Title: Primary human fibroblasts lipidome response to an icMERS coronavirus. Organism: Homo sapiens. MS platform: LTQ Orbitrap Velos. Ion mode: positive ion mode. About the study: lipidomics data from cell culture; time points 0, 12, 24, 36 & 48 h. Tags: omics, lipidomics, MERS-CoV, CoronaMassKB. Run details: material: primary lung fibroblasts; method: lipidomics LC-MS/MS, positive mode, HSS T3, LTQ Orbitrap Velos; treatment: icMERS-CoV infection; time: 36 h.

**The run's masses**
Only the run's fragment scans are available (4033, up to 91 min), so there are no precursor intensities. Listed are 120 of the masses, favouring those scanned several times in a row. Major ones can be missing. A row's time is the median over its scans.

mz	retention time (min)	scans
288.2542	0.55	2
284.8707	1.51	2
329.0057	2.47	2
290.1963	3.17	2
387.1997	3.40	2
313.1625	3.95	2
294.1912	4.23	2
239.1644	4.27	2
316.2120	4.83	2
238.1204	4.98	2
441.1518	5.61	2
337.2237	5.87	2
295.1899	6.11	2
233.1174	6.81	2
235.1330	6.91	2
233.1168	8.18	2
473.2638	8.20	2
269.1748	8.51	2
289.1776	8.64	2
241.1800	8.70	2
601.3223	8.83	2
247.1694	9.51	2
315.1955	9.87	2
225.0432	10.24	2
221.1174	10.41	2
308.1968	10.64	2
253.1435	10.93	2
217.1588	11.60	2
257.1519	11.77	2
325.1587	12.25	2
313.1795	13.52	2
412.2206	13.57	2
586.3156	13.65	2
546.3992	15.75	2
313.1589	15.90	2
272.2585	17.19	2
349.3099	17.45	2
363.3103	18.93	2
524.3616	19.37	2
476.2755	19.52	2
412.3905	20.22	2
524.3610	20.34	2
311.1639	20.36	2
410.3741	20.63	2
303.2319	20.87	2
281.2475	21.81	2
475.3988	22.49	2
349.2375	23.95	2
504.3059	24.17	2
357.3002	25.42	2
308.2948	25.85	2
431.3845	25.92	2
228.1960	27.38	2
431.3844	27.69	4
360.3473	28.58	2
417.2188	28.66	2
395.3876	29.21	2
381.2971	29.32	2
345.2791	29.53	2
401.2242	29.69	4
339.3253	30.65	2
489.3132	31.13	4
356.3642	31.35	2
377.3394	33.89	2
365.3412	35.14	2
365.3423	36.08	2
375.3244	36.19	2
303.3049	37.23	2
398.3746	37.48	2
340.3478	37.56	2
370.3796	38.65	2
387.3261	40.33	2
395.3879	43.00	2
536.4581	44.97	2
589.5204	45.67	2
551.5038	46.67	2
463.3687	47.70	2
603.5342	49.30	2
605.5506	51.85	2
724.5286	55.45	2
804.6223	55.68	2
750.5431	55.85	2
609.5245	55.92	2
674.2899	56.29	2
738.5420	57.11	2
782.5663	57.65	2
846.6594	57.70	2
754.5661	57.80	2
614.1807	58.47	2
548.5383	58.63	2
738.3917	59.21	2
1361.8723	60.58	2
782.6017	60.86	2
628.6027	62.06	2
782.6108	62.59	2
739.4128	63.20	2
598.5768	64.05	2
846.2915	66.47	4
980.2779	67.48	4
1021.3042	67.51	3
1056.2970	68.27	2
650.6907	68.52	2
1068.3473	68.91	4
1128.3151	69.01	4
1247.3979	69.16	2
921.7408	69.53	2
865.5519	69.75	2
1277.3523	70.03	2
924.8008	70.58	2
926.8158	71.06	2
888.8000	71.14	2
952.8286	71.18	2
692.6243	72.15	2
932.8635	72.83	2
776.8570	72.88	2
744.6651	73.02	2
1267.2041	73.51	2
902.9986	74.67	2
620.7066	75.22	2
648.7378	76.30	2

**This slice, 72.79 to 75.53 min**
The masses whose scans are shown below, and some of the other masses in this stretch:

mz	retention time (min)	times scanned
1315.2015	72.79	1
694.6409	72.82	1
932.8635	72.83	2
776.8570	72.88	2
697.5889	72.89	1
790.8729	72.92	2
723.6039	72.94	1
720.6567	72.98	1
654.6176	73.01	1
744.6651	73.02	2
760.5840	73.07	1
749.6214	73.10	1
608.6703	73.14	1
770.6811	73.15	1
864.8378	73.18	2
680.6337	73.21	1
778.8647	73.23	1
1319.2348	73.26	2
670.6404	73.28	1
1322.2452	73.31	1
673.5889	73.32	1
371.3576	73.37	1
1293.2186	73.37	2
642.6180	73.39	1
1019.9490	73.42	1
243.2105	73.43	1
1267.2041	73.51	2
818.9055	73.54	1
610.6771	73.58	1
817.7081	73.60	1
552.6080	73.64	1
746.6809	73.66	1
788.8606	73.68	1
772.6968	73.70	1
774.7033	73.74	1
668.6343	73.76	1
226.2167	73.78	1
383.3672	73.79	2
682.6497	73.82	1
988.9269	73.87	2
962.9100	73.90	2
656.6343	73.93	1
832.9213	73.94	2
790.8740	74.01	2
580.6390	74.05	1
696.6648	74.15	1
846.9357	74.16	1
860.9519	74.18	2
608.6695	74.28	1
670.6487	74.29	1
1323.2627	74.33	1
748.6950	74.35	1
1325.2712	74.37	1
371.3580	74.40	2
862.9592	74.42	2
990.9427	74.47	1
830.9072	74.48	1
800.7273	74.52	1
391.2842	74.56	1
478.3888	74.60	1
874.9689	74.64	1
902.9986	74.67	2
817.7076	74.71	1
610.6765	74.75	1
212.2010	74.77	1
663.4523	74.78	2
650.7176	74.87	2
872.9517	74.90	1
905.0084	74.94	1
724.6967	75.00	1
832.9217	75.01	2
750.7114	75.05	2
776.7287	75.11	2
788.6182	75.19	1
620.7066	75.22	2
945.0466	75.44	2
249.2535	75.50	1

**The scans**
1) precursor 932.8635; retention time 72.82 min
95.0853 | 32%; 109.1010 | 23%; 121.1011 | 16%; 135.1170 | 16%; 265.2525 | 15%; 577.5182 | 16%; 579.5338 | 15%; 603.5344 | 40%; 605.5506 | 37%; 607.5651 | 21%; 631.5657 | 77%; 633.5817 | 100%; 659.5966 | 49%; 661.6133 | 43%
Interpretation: Level 3: TG 56:2 | C59H110O6 | [M+NH4]+.
Peak formulas, by exact mass:
- 95.0853: C7H11+
- 109.1010: C8H13+
- 121.1011: C9H13+
- 135.1170: C10H15+
- 265.2525: C18H33O+
- 577.5182: C37H69O4+
- 579.5338: C37H71O4+
- 603.5344: C39H71O4+
- 605.5506: C39H73O4+
- 607.5651: C39H75O4+
- 631.5657: C41H75O4+
- 633.5817: C41H77O4+
- 659.5966: C43H79O4+
- 661.6133: C43H81O4+

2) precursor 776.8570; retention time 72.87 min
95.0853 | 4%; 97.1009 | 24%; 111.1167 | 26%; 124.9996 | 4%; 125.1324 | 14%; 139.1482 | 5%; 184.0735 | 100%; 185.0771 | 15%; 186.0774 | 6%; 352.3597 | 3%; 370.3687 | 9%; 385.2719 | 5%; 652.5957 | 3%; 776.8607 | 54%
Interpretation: Low-mass fragments fit 125.1324 C9H17+, 111.1167 C8H15+, 97.1009 C7H13+.

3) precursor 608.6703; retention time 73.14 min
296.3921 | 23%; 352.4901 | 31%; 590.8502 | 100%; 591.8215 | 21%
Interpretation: Reads as inorganic or metal-containing ion. This scan alone may not settle the call. Estimated probability 0.78.

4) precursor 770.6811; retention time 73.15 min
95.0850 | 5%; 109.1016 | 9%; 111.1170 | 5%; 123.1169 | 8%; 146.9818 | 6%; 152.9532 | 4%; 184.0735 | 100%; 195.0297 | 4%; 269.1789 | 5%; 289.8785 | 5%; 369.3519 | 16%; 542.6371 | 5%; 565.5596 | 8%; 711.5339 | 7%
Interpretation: Low-mass fragments fit 123.1169 C9H15+, 111.1170 C8H15+, 109.1016 C8H13+.

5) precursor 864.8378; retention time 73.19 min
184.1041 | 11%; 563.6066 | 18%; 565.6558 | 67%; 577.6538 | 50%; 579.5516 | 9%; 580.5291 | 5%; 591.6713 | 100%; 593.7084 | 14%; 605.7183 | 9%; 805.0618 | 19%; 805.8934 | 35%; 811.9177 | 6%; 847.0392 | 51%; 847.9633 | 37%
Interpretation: Tentative composition C55H110NO5+. This scan alone may not settle the call.

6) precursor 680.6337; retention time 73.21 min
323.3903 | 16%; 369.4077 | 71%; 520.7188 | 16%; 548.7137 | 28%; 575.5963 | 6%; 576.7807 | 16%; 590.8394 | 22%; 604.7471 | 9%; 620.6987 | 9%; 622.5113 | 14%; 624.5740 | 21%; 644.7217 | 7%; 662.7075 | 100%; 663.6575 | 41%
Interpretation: Reads as inorganic or metal-containing ion. Estimated probability 0.65.

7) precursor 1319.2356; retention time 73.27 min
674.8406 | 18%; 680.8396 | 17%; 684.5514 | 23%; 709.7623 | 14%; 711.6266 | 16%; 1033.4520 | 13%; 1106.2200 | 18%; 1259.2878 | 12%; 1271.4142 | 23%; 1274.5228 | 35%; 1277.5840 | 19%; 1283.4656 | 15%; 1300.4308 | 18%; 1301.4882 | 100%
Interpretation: Ion formula C90H160NO4+; adduct and structure open. This ion alone may not settle the call. Much of the strong signal is not assigned to this ion.

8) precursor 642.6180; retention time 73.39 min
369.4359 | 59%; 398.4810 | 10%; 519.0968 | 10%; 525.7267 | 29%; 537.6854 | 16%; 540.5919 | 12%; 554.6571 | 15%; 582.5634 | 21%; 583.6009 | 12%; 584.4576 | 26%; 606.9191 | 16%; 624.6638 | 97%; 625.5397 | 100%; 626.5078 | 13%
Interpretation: Tentative composition C43H80NO2+. Much of the strong signal is not assigned to this ion.

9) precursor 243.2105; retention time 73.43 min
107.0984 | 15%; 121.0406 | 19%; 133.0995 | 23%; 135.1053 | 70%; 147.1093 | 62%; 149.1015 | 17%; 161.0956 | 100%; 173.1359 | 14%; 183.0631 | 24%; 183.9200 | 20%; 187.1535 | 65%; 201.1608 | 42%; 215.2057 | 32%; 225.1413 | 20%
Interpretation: Ion formula C18H27+; adduct and structure open. This scan alone may not settle the call. Much of the strong signal is not assigned to this ion.

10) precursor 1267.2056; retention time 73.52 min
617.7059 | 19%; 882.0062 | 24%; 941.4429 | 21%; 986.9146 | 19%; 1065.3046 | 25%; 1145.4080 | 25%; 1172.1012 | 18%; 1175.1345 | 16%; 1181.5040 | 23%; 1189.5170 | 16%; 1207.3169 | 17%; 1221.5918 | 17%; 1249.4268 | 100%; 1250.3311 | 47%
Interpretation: Tentative composition C86H156NO4+. This ion alone may not settle the call.

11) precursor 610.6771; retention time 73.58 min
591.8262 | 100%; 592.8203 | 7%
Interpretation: Tentative composition C41H86NO+. What was isolated is the M+2 isotope of that ion.

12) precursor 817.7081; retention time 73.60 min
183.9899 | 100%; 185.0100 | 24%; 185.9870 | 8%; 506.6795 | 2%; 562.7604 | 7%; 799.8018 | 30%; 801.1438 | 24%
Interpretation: Tentative composition C47H96N2O6P+. What was isolated is the M+2 isotope of that ion.

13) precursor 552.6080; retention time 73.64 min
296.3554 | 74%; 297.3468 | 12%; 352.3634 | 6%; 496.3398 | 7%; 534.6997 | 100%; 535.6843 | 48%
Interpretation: Ion formula C37H78NO+; adduct and structure open. This scan alone may not settle the call.

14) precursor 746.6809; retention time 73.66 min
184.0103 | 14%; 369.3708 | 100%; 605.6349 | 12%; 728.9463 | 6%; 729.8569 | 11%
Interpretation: Tentative composition C51H88NO2+.

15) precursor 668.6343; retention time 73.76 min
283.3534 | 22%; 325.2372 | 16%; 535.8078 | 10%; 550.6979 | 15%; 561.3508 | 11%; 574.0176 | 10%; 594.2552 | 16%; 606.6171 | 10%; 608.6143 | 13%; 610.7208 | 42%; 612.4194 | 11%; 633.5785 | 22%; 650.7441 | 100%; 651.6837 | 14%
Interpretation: Tentative composition C45H82NO2+. This scan alone may not settle the call.

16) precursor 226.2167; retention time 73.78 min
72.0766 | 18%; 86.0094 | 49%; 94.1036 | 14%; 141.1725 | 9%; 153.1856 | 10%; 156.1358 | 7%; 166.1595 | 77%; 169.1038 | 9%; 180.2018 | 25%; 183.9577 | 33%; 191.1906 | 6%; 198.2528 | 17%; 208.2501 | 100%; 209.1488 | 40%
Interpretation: Tentative composition C14H28NO+. This scan alone may not settle the call. Much of the strong signal is not assigned to this ion.

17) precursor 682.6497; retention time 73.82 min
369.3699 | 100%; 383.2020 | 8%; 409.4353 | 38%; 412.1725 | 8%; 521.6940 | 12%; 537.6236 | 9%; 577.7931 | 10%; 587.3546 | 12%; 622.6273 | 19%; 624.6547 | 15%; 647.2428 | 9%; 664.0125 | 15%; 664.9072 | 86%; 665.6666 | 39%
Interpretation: Tentative composition C46H84NO2+.

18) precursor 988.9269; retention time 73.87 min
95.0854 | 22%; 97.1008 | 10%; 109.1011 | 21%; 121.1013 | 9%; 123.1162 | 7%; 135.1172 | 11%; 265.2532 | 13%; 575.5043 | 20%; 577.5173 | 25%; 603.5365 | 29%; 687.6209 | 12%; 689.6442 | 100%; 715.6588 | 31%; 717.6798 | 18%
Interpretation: Lipid: TG 60:2 (C63H118O6, [M+NH4]+).
Peak formulas, by exact mass:
- 95.0854: C7H11+
- 97.1008: C7H13+
- 109.1011: C8H13+
- 121.1013: C9H13+
- 123.1162: C9H15+
- 135.1172: C10H15+
- 265.2532: C18H33O+
- 575.5043: C37H67O4+
- 577.5173: C37H69O4+
- 603.5365: C39H71O4+
- 689.6442: C45H85O4+
- 715.6588: C47H87O4+

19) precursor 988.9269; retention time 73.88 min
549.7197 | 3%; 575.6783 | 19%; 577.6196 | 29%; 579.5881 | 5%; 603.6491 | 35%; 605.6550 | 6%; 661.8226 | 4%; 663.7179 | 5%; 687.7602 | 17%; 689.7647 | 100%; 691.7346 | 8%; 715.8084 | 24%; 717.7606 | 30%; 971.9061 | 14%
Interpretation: Tentative composition C63H122NO6+.

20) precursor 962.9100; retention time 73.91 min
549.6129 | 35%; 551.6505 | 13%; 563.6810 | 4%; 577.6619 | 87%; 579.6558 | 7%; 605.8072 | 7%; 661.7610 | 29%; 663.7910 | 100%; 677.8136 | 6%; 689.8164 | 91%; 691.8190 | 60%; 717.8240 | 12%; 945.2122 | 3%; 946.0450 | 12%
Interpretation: Tentative composition C61H120NO6+.

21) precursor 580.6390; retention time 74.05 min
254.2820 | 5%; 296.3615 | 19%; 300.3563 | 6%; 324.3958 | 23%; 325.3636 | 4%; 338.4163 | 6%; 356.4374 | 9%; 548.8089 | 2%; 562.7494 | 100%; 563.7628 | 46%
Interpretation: Ion formula C39H82NO+; adduct and structure open. This scan alone may not settle the call.

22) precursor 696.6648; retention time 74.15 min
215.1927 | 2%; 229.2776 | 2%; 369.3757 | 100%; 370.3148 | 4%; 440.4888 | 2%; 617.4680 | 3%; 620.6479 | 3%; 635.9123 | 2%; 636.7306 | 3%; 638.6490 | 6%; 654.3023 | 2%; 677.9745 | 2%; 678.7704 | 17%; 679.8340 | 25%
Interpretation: Tentative composition C47H86NO2+. This scan alone may not settle the call.

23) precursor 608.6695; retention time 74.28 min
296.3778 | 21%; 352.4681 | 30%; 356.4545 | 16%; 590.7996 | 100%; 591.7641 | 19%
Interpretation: Tentative composition C41H86NO+. This scan alone may not settle the call.

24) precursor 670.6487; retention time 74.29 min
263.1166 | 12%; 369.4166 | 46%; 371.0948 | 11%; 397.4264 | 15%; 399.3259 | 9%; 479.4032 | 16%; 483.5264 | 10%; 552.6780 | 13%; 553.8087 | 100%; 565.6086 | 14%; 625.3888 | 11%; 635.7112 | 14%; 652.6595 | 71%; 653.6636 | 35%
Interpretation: Tentative composition C45H84NO2+. This scan alone may not settle the call. Much of the strong signal is not assigned to this ion.

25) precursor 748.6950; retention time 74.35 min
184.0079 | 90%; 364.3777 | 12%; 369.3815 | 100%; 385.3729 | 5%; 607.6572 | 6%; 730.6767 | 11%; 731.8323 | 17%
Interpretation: Tentative composition C51H90NO2+. This scan alone may not settle the call. Much of the strong signal is not assigned to this ion.

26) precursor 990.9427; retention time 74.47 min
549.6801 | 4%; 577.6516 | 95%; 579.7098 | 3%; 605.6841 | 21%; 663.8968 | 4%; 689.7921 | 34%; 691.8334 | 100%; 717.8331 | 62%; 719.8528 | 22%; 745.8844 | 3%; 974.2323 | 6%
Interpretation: Tentative composition C63H124NO6+.

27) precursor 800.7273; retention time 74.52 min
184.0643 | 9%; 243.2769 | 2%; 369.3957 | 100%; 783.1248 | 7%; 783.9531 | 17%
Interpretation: Tentative composition C55H94NO2+. This scan alone may not settle the call. Estimated probability 0.75.

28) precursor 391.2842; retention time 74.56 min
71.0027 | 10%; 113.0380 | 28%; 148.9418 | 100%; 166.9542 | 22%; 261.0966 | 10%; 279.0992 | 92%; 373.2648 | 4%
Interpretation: Tentative composition C24H39O4+. This scan alone may not settle the call. Much of the strong signal is not assigned to this ion.

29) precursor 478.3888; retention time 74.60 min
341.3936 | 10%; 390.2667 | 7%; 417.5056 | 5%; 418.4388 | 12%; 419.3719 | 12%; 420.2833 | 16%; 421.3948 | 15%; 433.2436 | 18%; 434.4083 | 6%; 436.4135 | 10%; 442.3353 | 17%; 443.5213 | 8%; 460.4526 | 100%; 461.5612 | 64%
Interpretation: Tentative composition C29H52NO4+. This scan alone may not settle the call. Much of the strong signal is not assigned to this ion.

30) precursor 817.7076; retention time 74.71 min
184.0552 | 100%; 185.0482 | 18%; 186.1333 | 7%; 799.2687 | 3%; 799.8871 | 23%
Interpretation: Tentative composition C47H96N2O6P+. What was isolated is the M+2 isotope of that ion.

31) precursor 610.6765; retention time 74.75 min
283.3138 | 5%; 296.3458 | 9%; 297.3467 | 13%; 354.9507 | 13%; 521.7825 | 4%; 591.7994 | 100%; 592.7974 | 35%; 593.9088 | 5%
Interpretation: Reads as inorganic or metal-containing ion. Estimated probability 0.65.

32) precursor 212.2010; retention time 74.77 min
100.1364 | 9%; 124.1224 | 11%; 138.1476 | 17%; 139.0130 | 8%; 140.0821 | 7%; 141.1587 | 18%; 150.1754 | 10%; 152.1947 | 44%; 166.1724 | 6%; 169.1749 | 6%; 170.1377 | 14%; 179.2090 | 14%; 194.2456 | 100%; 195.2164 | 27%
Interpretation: Tentative composition C13H26NO+. This scan alone may not settle the call. Much of the strong signal is not assigned to this ion.

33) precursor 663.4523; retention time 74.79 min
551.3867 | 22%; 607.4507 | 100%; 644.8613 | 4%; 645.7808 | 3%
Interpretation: Ion formula C42H64O4P+; adduct and structure open. This scan alone may not settle the call. Much of the strong signal is not assigned to this ion.

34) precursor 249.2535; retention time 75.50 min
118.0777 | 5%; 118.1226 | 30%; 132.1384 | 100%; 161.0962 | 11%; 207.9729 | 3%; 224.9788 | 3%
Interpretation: Low-mass fragments fit 132.1384 C7H18NO+, 118.1226 C6H16NO+.

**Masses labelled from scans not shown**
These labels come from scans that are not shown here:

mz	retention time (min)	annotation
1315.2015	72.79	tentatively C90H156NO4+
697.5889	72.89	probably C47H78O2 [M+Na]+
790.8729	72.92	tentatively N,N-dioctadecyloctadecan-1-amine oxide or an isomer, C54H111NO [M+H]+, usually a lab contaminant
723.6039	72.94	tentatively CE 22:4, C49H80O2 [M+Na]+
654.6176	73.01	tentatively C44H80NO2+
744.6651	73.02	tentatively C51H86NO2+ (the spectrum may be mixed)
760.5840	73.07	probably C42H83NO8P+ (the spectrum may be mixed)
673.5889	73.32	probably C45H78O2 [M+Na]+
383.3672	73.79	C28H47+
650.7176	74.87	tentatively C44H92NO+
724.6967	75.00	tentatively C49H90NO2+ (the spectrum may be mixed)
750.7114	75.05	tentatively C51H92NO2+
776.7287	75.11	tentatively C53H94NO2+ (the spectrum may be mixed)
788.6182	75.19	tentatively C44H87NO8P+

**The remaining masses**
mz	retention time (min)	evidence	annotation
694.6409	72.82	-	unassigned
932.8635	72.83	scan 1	TG 56:2, C59H110O6 [M+NH4]+
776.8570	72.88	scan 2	unassigned
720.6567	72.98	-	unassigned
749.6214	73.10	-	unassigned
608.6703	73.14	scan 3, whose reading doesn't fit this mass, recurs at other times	unassigned (perhaps background, or a peak's tail)
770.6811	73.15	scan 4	unassigned
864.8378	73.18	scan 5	tentatively C55H110NO5+
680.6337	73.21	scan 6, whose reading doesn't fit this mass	unassigned
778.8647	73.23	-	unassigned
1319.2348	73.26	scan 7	probably C90H160NO4+ (the spectrum may be mixed)
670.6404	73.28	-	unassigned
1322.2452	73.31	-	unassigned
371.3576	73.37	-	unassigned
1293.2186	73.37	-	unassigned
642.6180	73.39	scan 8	tentatively C43H80NO2+ (the spectrum may be mixed)
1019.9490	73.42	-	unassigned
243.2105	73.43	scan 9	probably C18H27+ (the spectrum may be mixed)
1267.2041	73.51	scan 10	tentatively C86H156NO4+
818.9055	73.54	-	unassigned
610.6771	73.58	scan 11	perhaps an isotope peak of C41H86NO+
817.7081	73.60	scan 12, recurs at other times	perhaps an isotope peak of C47H96N2O6P+ (perhaps background, or a peak's tail)
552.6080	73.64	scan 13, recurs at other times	probably C37H78NO+ (perhaps background, or a peak's tail)
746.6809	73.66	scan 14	tentatively C51H88NO2+
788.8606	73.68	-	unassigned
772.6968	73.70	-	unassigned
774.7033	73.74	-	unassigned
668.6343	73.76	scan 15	tentatively C45H82NO2+
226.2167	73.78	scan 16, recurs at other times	tentatively C14H28NO+ (the spectrum may be mixed) (perhaps background, or a peak's tail)
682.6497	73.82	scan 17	tentatively C46H84NO2+
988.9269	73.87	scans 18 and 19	TG 60:2, C63H118O6 [M+NH4]+
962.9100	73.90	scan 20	tentatively C61H120NO6+
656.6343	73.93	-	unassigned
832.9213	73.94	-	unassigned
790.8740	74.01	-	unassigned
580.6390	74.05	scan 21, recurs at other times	probably C39H82NO+ (perhaps background, or a peak's tail)
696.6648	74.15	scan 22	tentatively C47H86NO2+
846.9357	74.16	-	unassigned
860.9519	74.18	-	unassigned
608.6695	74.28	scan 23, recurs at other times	tentatively C41H86NO+ (perhaps background, or a peak's tail)
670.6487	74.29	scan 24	tentatively C45H84NO2+ (the spectrum may be mixed)
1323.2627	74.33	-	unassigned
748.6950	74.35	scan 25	tentatively C51H90NO2+ (the spectrum may be mixed)
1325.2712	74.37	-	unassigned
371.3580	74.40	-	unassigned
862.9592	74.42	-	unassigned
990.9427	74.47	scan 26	tentatively C63H124NO6+
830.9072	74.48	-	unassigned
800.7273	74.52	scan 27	tentatively C55H94NO2+
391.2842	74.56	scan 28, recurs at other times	tentatively C24H39O4+ (the spectrum may be mixed) (perhaps background, or a peak's tail)
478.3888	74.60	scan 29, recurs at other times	tentatively C29H52NO4+ (the spectrum may be mixed) (perhaps background, or a peak's tail)
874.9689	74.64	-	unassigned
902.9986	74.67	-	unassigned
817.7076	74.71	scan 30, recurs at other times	perhaps an isotope peak of C47H96N2O6P+ (perhaps background, or a peak's tail)
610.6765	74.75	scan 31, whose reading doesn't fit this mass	unassigned
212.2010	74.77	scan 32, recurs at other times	tentatively C13H26NO+ (the spectrum may be mixed) (perhaps background, or a peak's tail)
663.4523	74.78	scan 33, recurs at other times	probably C42H64O4P+ (the spectrum may be mixed) (perhaps background, or a peak's tail)
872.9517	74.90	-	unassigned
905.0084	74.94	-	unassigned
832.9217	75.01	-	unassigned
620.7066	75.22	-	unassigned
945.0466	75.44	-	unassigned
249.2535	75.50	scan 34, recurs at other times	unassigned (perhaps background, or a peak's tail)